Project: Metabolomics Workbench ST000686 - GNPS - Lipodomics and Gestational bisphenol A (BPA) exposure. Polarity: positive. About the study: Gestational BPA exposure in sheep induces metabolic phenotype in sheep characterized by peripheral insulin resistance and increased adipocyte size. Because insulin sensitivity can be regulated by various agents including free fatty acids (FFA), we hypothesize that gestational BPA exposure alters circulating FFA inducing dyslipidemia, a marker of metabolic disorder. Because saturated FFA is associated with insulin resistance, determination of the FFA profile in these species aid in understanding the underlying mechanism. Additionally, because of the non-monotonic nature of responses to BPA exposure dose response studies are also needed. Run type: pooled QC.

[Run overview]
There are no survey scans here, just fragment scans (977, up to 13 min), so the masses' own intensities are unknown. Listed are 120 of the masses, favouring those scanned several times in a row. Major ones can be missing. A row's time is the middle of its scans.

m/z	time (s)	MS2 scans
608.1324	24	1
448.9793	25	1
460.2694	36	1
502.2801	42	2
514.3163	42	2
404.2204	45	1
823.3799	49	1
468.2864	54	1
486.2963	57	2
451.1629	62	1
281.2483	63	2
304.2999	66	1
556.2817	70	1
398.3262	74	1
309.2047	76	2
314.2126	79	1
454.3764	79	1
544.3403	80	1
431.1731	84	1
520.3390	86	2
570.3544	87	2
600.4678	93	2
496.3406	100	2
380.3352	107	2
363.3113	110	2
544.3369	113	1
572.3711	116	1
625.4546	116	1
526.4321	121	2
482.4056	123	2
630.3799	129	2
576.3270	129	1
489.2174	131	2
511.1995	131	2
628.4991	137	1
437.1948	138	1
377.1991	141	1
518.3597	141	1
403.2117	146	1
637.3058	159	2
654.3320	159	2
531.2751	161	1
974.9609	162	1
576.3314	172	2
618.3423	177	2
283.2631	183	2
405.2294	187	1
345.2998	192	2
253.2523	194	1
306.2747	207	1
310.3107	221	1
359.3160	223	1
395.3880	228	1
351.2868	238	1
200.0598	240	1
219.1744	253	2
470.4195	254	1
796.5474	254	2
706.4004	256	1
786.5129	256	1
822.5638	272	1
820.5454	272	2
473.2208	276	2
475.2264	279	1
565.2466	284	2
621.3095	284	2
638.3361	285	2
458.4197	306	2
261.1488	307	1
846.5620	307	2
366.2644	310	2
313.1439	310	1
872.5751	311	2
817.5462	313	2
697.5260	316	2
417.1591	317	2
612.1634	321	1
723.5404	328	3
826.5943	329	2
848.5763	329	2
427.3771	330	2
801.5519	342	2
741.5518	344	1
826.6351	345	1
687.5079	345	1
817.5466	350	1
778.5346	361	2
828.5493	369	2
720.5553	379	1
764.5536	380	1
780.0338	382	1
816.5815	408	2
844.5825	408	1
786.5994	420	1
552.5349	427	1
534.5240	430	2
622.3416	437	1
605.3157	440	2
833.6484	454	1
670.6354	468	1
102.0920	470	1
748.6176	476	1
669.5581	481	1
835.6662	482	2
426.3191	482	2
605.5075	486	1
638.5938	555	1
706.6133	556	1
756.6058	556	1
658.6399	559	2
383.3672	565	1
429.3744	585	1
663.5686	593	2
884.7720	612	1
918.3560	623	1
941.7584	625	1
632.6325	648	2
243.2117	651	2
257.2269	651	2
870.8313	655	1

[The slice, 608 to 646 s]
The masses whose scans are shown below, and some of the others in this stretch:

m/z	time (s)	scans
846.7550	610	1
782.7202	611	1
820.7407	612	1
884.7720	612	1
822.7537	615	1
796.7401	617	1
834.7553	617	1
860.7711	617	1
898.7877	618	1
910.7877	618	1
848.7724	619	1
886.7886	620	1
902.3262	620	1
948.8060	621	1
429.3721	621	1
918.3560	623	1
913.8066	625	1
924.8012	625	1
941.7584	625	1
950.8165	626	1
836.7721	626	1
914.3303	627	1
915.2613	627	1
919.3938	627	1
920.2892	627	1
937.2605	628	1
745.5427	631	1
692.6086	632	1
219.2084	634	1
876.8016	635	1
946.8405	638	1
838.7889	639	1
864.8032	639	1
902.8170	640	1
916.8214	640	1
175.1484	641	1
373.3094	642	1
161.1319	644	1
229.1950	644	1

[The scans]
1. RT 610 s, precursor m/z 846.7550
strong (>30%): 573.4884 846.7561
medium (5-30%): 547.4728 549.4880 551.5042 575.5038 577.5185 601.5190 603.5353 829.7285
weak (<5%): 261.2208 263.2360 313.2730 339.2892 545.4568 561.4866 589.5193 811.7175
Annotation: triacylglycerol; TG 50:3; C53H96O6; [M+NH4]+. Sum composition; the individual chains are not resolved.
Peak formulas, by exact mass:
m/z 846.7561 C53H100NO6+ (precursor)
m/z 829.7285 C53H97O6+ (NH3 lost)
m/z 811.7175 C53H95O5+ (H2O + NH3 lost)
m/z 603.5353 C39H71O4+
m/z 601.5190 C39H69O4+
m/z 589.5193 C38H69O4+
m/z 577.5185 C37H69O4+
m/z 575.5038 C37H67O4+
m/z 573.4884 C37H65O4+
m/z 551.5042 C35H67O4+
m/z 549.4880 C35H65O4+
m/z 547.4728 C35H63O4+
m/z 339.2892 C21H39O3+

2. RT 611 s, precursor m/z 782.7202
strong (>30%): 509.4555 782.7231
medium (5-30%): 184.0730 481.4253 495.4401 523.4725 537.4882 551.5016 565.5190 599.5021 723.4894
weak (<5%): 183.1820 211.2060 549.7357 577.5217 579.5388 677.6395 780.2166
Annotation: Lipid: TG 45:0 (C48H92O6, [M+NH4]+).
Peak formulas, by exact mass:
m/z 782.7231 C48H96NO6+ (precursor)
m/z 579.5388 C37H71O4+
m/z 565.5190 C36H69O4+
m/z 551.5016 C35H67O4+
m/z 537.4882 C34H65O4+
m/z 523.4725 C33H63O4+
m/z 509.4555 C32H61O4+
m/z 495.4401 C31H59O4+
m/z 481.4253 C30H57O4+
m/z 211.2060 C14H27O+

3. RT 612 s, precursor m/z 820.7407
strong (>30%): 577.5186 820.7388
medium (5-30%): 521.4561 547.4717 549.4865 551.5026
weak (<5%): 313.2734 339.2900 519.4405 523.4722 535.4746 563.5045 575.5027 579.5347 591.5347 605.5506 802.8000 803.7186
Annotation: Lipid: TG 48:2 (C51H94O6, [M+NH4]+).
Peak formulas, by exact mass:
m/z 820.7388 C51H98NO6+ (precursor)
m/z 605.5506 C39H73O4+
m/z 591.5347 C38H71O4+
m/z 579.5347 C37H71O4+
m/z 577.5186 C37H69O4+
m/z 575.5027 C37H67O4+
m/z 563.5045 C36H67O4+
m/z 551.5026 C35H67O4+
m/z 549.4865 C35H65O4+
m/z 547.4717 C35H63O4+
m/z 523.4722 C33H63O4+
m/z 521.4561 C33H61O4+
m/z 519.4405 C33H59O4+
m/z 339.2900 C21H39O3+
m/z 313.2734 C19H37O3+

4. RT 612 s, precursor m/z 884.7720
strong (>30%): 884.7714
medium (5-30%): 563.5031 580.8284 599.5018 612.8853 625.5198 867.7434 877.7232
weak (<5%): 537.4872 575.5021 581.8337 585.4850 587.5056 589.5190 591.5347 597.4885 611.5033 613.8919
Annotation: triacylglycerol; TG 53:5; C56H98O6; [M+NH4]+.
Peak formulas, by exact mass:
m/z 884.7714 C56H102NO6+ (precursor)
m/z 867.7434 C56H99O6+ (NH3 lost)
m/z 625.5198 C41H69O4+
m/z 611.5033 C40H67O4+
m/z 599.5018 C39H67O4+
m/z 597.4885 C39H65O4+
m/z 591.5347 C38H71O4+
m/z 589.5190 C38H69O4+
m/z 587.5056 C38H67O4+
m/z 585.4850 C38H65O4+
m/z 575.5021 C37H67O4+
m/z 563.5031 C36H67O4+
m/z 537.4872 C34H65O4+

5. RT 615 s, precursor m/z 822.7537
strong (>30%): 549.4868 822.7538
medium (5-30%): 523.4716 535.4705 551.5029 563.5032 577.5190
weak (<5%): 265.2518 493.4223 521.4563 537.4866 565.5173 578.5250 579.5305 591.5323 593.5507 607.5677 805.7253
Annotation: triacylglycerol; TG 48:1; C51H96O6; [M+NH4]+. Sum composition; the individual chains are not resolved.
Peak formulas, by exact mass:
m/z 822.7538 C51H100NO6+ (precursor)
m/z 593.5507 C38H73O4+
m/z 591.5323 C38H71O4+
m/z 579.5305 C37H71O4+
m/z 577.5190 C37H69O4+
m/z 565.5173 C36H69O4+
m/z 563.5032 C36H67O4+
m/z 551.5029 C35H67O4+
m/z 549.4868 C35H65O4+
m/z 537.4866 C34H65O4+
m/z 535.4705 C34H63O4+
m/z 523.4716 C33H63O4+
m/z 521.4563 C33H61O4+

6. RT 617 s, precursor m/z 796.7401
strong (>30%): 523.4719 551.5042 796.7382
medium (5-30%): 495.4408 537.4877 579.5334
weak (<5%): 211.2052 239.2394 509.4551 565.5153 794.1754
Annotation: Level 3: TG 46:0 | C49H94O6 | [M+NH4]+.
Peak formulas, by exact mass:
m/z 796.7382 C49H98NO6+ (precursor)
m/z 579.5334 C37H71O4+
m/z 551.5042 C35H67O4+
m/z 537.4877 C34H65O4+
m/z 523.4719 C33H63O4+
m/z 495.4408 C31H59O4+

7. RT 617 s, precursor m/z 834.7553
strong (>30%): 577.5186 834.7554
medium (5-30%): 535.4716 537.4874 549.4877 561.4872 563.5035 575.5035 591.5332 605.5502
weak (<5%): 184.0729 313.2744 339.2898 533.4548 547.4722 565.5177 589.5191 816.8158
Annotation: [M+NH4]+ of TG 49:2, C52H96O6 (rule-based lipid annotation).
Peak formulas, by exact mass:
m/z 834.7554 C52H100NO6+ (precursor)
m/z 605.5502 C39H73O4+
m/z 591.5332 C38H71O4+
m/z 577.5186 C37H69O4+
m/z 575.5035 C37H67O4+
m/z 565.5177 C36H69O4+
m/z 563.5035 C36H67O4+
m/z 561.4872 C36H65O4+
m/z 549.4877 C35H65O4+
m/z 547.4722 C35H63O4+
m/z 537.4874 C34H65O4+
m/z 535.4716 C34H63O4+
m/z 533.4548 C34H61O4+

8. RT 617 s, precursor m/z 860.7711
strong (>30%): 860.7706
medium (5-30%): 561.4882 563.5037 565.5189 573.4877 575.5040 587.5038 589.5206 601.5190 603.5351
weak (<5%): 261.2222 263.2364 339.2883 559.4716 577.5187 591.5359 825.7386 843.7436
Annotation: Level 3: TG 51:3 | C54H98O6 | [M+NH4]+.
Peak formulas, by exact mass:
m/z 860.7706 C54H102NO6+ (precursor)
m/z 843.7436 C54H99O6+ (NH3 lost)
m/z 825.7386 C54H97O5+ (H2O + NH3 lost)
m/z 603.5351 C39H71O4+
m/z 601.5190 C39H69O4+
m/z 591.5359 C38H71O4+
m/z 589.5206 C38H69O4+
m/z 587.5038 C38H67O4+
m/z 577.5187 C37H69O4+
m/z 575.5040 C37H67O4+
m/z 573.4877 C37H65O4+
m/z 565.5189 C36H69O4+
m/z 563.5037 C36H67O4+
m/z 561.4882 C36H65O4+
m/z 559.4716 C36H63O4+
m/z 339.2883 C21H39O3+
m/z 263.2364 C18H31O+

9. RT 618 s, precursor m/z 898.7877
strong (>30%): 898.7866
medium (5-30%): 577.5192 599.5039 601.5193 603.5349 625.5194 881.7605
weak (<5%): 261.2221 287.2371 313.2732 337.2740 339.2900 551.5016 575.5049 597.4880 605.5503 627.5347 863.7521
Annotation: Lipid: TG 54:5 (C57H100O6, [M+NH4]+).
Peak formulas, by exact mass:
m/z 898.7866 C57H104NO6+ (precursor)
m/z 881.7605 C57H101O6+ (NH3 lost)
m/z 863.7521 C57H99O5+ (H2O + NH3 lost)
m/z 625.5194 C41H69O4+
m/z 605.5503 C39H73O4+
m/z 603.5349 C39H71O4+
m/z 601.5193 C39H69O4+
m/z 599.5039 C39H67O4+
m/z 597.4880 C39H65O4+
m/z 577.5192 C37H69O4+
m/z 575.5049 C37H67O4+
m/z 551.5016 C35H67O4+
m/z 339.2900 C21H39O3+
m/z 337.2740 C21H37O3+
m/z 313.2732 C19H37O3+
m/z 287.2371 C20H31O+
m/z 261.2221 C18H29O+

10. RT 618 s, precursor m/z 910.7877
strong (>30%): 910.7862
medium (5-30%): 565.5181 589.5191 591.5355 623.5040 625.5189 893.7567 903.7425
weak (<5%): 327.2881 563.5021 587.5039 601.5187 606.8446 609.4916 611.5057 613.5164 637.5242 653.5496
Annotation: Lipid: TG 55:6 (C58H100O6, [M+NH4]+).
Peak formulas, by exact mass:
m/z 910.7862 C58H104NO6+ (precursor)
m/z 893.7567 C58H101O6+ (NH3 lost)
m/z 653.5496 C43H73O4+
m/z 637.5242 C42H69O4+
m/z 625.5189 C41H69O4+
m/z 623.5040 C41H67O4+
m/z 613.5164 C40H69O4+
m/z 611.5057 C40H67O4+
m/z 609.4916 C40H65O4+
m/z 601.5187 C39H69O4+
m/z 591.5355 C38H71O4+
m/z 589.5191 C38H69O4+
m/z 587.5039 C38H67O4+
m/z 565.5181 C36H69O4+
m/z 563.5021 C36H67O4+
m/z 327.2881 C20H39O3+

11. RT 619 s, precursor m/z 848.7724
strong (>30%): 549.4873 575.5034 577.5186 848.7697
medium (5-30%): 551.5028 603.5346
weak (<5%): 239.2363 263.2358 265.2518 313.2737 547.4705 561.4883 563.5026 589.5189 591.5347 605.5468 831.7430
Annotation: [M+NH4]+ of TG 50:2, C53H98O6 (rule-based lipid annotation). Sum composition; the individual chains are not resolved.
Peak formulas, by exact mass:
m/z 848.7697 C53H102NO6+ (precursor)
m/z 603.5346 C39H71O4+
m/z 577.5186 C37H69O4+
m/z 575.5034 C37H67O4+
m/z 551.5028 C35H67O4+
m/z 549.4873 C35H65O4+

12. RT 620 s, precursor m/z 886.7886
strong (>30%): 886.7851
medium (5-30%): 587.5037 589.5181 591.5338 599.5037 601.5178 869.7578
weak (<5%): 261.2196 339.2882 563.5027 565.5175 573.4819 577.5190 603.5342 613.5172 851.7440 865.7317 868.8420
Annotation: [M+NH4]+ of TG 53:4, C56H100O6 (rule-based lipid annotation).
Peak formulas, by exact mass:
m/z 886.7851 C56H104NO6+ (precursor)
m/z 869.7578 C56H101O6+ (NH3 lost)
m/z 851.7440 C56H99O5+ (H2O + NH3 lost)
m/z 613.5172 C40H69O4+
m/z 603.5342 C39H71O4+
m/z 601.5178 C39H69O4+
m/z 599.5037 C39H67O4+
m/z 591.5338 C38H71O4+
m/z 589.5181 C38H69O4+
m/z 587.5037 C38H67O4+
m/z 577.5190 C37H69O4+
m/z 565.5175 C36H69O4+
m/z 563.5027 C36H67O4+
m/z 339.2882 C21H39O3+
m/z 261.2196 C18H29O+

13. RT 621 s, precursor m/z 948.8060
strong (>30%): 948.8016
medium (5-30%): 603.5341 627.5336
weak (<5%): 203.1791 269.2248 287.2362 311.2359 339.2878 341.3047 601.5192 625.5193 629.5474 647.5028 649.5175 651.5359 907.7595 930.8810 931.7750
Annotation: triacylglycerol; TG 58:8; C61H102O6; [M+NH4]+.
Peak formulas, by exact mass:
m/z 948.8016 C61H106NO6+ (precursor)
m/z 931.7750 C61H103O6+ (NH3 lost)
m/z 651.5359 C43H71O4+
m/z 649.5175 C43H69O4+
m/z 647.5028 C43H67O4+
m/z 629.5474 C41H73O4+
m/z 627.5336 C41H71O4+
m/z 625.5193 C41H69O4+
m/z 603.5341 C39H71O4+
m/z 601.5192 C39H69O4+
m/z 341.3047 C21H41O3+
m/z 339.2878 C21H39O3+
m/z 311.2359 C22H31O+
m/z 287.2362 C20H31O+
m/z 269.2248 C20H29+
m/z 203.1791 C15H23+

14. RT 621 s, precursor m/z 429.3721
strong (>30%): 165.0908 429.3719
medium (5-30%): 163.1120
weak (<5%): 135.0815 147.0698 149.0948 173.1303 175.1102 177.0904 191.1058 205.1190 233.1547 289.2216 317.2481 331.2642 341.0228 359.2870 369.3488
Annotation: Composition C29H49O2+; not identified further. Confidence 0.98. Likely class: Prenol lipids.
Ranked candidates for C29H48O2 [M+H]+:
Cc1c(C)c2c(c(C)c1O)CCC(C)(C=CCC(C)CCCC(C)CCCC(C)C)O2: 0.26
other: 0.74
Peak formulas, by exact mass:
m/z 429.3719 C29H49O2+ (precursor)
m/z 369.3488 C27H45+ (C2H4O2 lost)
m/z 331.2642 C22H35O2+ (C7H14 lost)
m/z 317.2481 C21H33O2+
m/z 233.1547 C15H21O2+
m/z 191.1058 C12H15O2+
m/z 177.0904 C11H13O2+
m/z 165.0908 C10H13O2+
m/z 163.1120 C11H15O+
m/z 149.0948 C10H13O+
m/z 135.0815 C9H11O+

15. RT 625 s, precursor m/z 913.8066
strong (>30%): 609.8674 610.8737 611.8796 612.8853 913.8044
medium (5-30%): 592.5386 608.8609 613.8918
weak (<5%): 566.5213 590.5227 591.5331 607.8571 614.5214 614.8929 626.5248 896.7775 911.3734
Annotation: Tentative composition C58H106NO6+. What was isolated is the M+1 isotope of that ion.

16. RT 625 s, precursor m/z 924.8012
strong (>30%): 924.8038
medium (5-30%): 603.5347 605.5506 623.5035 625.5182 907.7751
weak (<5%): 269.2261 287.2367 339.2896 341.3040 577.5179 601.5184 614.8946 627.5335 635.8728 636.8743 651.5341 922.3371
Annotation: triacylglycerol; TG 56:6; C59H102O6; [M+NH4]+.
Peak formulas, by exact mass:
m/z 924.8038 C59H106NO6+ (precursor)
m/z 907.7751 C59H103O6+ (NH3 lost)
m/z 651.5341 C43H71O4+
m/z 627.5335 C41H71O4+
m/z 625.5182 C41H69O4+
m/z 623.5035 C41H67O4+
m/z 605.5506 C39H73O4+
m/z 603.5347 C39H71O4+
m/z 601.5184 C39H69O4+
m/z 577.5179 C37H69O4+
m/z 341.3040 C21H41O3+
m/z 339.2896 C21H39O3+
m/z 287.2367 C20H31O+
m/z 269.2261 C20H29+

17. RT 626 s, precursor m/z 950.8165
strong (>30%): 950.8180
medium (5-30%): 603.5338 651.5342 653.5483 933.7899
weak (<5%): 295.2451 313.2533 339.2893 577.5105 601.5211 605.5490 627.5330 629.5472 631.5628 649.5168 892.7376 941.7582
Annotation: triacylglycerol; TG 58:7; C61H104O6; [M+NH4]+. Sum composition; the individual chains are not resolved.
Peak formulas, by exact mass:
m/z 950.8180 C61H108NO6+ (precursor)
m/z 933.7899 C61H105O6+ (NH3 lost)
m/z 892.7376 C57H98NO6+ (C4H10 lost)
m/z 653.5483 C43H73O4+
m/z 651.5342 C43H71O4+
m/z 649.5168 C43H69O4+
m/z 631.5628 C41H75O4+
m/z 629.5472 C41H73O4+
m/z 627.5330 C41H71O4+
m/z 605.5490 C39H73O4+
m/z 603.5338 C39H71O4+
m/z 601.5211 C39H69O4+
m/z 339.2893 C21H39O3+
m/z 313.2533 C22H33O+

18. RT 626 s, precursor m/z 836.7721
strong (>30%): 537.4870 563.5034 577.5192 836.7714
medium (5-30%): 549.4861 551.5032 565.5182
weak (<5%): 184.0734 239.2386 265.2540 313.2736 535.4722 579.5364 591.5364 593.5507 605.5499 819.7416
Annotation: Lipid: TG 49:1 (C52H98O6, [M+NH4]+). Only the total of carbons and double bonds is known.
Peak formulas, by exact mass:
m/z 836.7714 C52H102NO6+ (precursor)
m/z 591.5364 C38H71O4+
m/z 577.5192 C37H69O4+
m/z 565.5182 C36H69O4+
m/z 563.5034 C36H67O4+
m/z 551.5032 C35H67O4+
m/z 549.4861 C35H65O4+
m/z 537.4870 C34H65O4+
m/z 535.4722 C34H63O4+

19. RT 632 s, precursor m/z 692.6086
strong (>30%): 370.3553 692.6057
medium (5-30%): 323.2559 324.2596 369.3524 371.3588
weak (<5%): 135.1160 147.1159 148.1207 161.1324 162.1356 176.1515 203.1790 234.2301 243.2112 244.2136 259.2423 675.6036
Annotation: Tentative composition C47H79O3+. What was isolated is the M+1 isotope of that ion.

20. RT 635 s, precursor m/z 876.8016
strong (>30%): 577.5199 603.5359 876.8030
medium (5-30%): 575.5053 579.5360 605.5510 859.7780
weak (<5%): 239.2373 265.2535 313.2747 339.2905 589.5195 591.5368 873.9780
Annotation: triacylglycerol; TG 52:2; C55H102O6; [M+NH4]+.
Peak formulas, by exact mass:
m/z 876.8030 C55H106NO6+ (precursor)
m/z 859.7780 C55H103O6+ (NH3 lost)
m/z 605.5510 C39H73O4+
m/z 603.5359 C39H71O4+
m/z 579.5360 C37H71O4+
m/z 577.5199 C37H69O4+
m/z 575.5053 C37H67O4+

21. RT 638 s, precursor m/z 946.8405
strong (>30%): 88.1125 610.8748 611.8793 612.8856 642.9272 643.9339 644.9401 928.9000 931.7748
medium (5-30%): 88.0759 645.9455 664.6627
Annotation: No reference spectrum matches. No confident formula. Small ions: 88.1125 C5H14N+, 88.0759 C4H10NO+.

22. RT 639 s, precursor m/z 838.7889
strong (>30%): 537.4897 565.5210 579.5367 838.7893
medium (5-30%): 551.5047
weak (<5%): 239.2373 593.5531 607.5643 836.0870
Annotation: Level 3: TG 49:0 | C52H100O6 | [M+NH4]+.
Peak formulas, by exact mass:
m/z 838.7893 C52H104NO6+ (precursor)
m/z 579.5367 C37H71O4+
m/z 565.5210 C36H69O4+
m/z 551.5047 C35H67O4+
m/z 537.4897 C34H65O4+

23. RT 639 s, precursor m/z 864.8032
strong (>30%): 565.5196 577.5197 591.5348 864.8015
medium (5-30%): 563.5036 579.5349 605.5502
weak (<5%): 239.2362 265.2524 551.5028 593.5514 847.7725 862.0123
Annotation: triacylglycerol; TG 51:1; C54H102O6; [M+NH4]+.
Peak formulas, by exact mass:
m/z 864.8015 C54H106NO6+ (precursor)
m/z 605.5502 C39H73O4+
m/z 591.5348 C38H71O4+
m/z 579.5349 C37H71O4+
m/z 577.5197 C37H69O4+
m/z 565.5196 C36H69O4+
m/z 563.5036 C36H67O4+

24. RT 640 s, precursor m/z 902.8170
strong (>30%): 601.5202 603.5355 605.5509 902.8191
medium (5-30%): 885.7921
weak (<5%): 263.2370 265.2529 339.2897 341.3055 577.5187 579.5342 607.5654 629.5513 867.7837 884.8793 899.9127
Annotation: triacylglycerol; TG 54:3; C57H104O6; [M+NH4]+.
Peak formulas, by exact mass:
m/z 902.8191 C57H108NO6+ (precursor)
m/z 885.7921 C57H105O6+ (NH3 lost)
m/z 605.5509 C39H73O4+
m/z 603.5355 C39H71O4+
m/z 601.5202 C39H69O4+

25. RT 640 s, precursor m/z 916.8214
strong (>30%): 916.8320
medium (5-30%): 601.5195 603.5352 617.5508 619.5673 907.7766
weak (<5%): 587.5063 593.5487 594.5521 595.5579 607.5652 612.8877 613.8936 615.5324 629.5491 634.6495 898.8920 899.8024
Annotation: Tentative composition C58H108NO6+.

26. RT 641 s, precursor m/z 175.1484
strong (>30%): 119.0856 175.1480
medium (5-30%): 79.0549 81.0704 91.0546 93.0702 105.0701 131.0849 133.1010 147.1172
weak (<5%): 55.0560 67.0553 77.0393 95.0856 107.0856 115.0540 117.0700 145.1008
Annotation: Composition C13H19+; not identified further. Confidence 1.00.
Peak formulas, by exact mass:
m/z 175.1480 C13H19+ (precursor)
m/z 147.1172 C11H15+ (C2H4 lost)
m/z 145.1008 C11H13+ (C2H6 lost)
m/z 133.1010 C10H13+ (C3H6 lost)
m/z 131.0849 C10H11+ (C3H8 lost)
m/z 119.0856 C9H11+ (C4H8 lost)
m/z 117.0700 C9H9+ (C4H10 lost)
m/z 107.0856 C8H11+ (C5H8 lost)
m/z 105.0701 C8H9+ (C5H10 lost)
m/z 95.0856 C7H11+ (C6H8 lost)
m/z 93.0702 C7H9+ (C6H10 lost)
m/z 91.0546 C7H7+ (C6H12 lost)
m/z 81.0704 C6H9+ (C7H10 lost)
m/z 79.0549 C6H7+ (C7H12 lost)
m/z 77.0393 C6H5+ (C7H14 lost)
m/z 67.0553 C5H7+

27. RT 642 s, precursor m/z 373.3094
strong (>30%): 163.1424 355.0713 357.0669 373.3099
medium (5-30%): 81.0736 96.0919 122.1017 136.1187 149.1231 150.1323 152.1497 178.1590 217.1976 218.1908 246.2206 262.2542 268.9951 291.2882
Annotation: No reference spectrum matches. No confident formula.

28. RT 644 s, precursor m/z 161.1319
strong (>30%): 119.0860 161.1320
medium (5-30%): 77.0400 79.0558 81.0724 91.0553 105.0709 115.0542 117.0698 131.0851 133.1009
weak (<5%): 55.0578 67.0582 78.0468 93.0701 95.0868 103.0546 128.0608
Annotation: Composition C12H17+; not identified further. Confidence 0.99.
Peak formulas, by exact mass:
m/z 161.1320 C12H17+ (precursor)
m/z 133.1009 C10H13+ (C2H4 lost)
m/z 131.0851 C10H11+ (C2H6 lost)
m/z 119.0860 C9H11+ (C3H6 lost)
m/z 117.0698 C9H9+ (C3H8 lost)
m/z 105.0709 C8H9+ (C4H8 lost)
m/z 103.0546 C8H7+ (C4H10 lost)
m/z 95.0868 C7H11+ (C5H6 lost)
m/z 93.0701 C7H9+ (C5H8 lost)
m/z 91.0553 C7H7+ (C5H10 lost)
m/z 77.0400 C6H5+ (C6H12 lost)

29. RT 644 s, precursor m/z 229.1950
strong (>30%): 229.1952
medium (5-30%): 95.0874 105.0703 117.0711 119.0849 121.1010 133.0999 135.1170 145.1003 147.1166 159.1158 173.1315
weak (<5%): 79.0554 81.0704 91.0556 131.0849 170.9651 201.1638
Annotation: Composition C17H25+; not identified further. Confidence 0.98.
Peak formulas, by exact mass:
m/z 229.1952 C17H25+ (precursor)
m/z 201.1638 C15H21+ (C2H4 lost)
m/z 173.1315 C13H17+ (C4H8 lost)
m/z 159.1158 C12H15+ (C5H10 lost)
m/z 147.1166 C11H15+ (C6H10 lost)
m/z 145.1003 C11H13+ (C6H12 lost)
m/z 135.1170 C10H15+ (C7H10 lost)
m/z 133.0999 C10H13+ (C7H12 lost)
m/z 131.0849 C10H11+ (C7H14 lost)
m/z 121.1010 C9H13+
m/z 119.0849 C9H11+
m/z 117.0711 C9H9+
m/z 105.0703 C8H9+
m/z 91.0556 C7H7+
m/z 81.0704 C6H9+
m/z 79.0554 C6H7+

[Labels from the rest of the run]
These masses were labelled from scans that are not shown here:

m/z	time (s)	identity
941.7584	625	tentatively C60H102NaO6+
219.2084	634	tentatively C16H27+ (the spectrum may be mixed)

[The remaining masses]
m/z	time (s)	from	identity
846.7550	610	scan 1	TG 50:3, C53H96O6 [M+NH4]+
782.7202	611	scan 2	TG 45:0, C48H92O6 [M+NH4]+
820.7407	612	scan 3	TG 48:2, C51H94O6 [M+NH4]+
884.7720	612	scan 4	TG 53:5, C56H98O6 [M+NH4]+
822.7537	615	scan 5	TG 48:1, C51H96O6 [M+NH4]+
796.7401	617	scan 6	TG 46:0, C49H94O6 [M+NH4]+
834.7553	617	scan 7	TG 49:2, C52H96O6 [M+NH4]+
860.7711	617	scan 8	TG 51:3, C54H98O6 [M+NH4]+
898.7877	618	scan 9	TG 54:5, C57H100O6 [M+NH4]+
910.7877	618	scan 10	TG 55:6, C58H100O6 [M+NH4]+
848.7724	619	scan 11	TG 50:2, C53H98O6 [M+NH4]+
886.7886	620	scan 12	TG 53:4, C56H100O6 [M+NH4]+
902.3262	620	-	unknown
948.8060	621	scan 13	TG 58:8, C61H102O6 [M+NH4]+
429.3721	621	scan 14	C29H49O2+
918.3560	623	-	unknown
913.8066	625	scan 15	perhaps an isotope peak of C58H106NO6+
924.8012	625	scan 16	TG 56:6, C59H102O6 [M+NH4]+
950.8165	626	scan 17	TG 58:7, C61H104O6 [M+NH4]+
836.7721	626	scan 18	TG 49:1, C52H98O6 [M+NH4]+
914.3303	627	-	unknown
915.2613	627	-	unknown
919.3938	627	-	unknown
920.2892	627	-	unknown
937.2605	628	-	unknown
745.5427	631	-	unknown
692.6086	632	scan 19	perhaps an isotope peak of C47H79O3+
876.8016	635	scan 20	TG 52:2, C55H102O6 [M+NH4]+
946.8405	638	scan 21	unknown
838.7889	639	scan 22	TG 49:0, C52H100O6 [M+NH4]+
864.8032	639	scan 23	TG 51:1, C54H102O6 [M+NH4]+
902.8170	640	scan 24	TG 54:3, C57H104O6 [M+NH4]+
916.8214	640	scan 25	perhaps an isotope peak of C58H108NO6+
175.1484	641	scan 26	C13H19+
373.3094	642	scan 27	unknown
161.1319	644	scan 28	C12H17+
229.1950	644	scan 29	C17H25+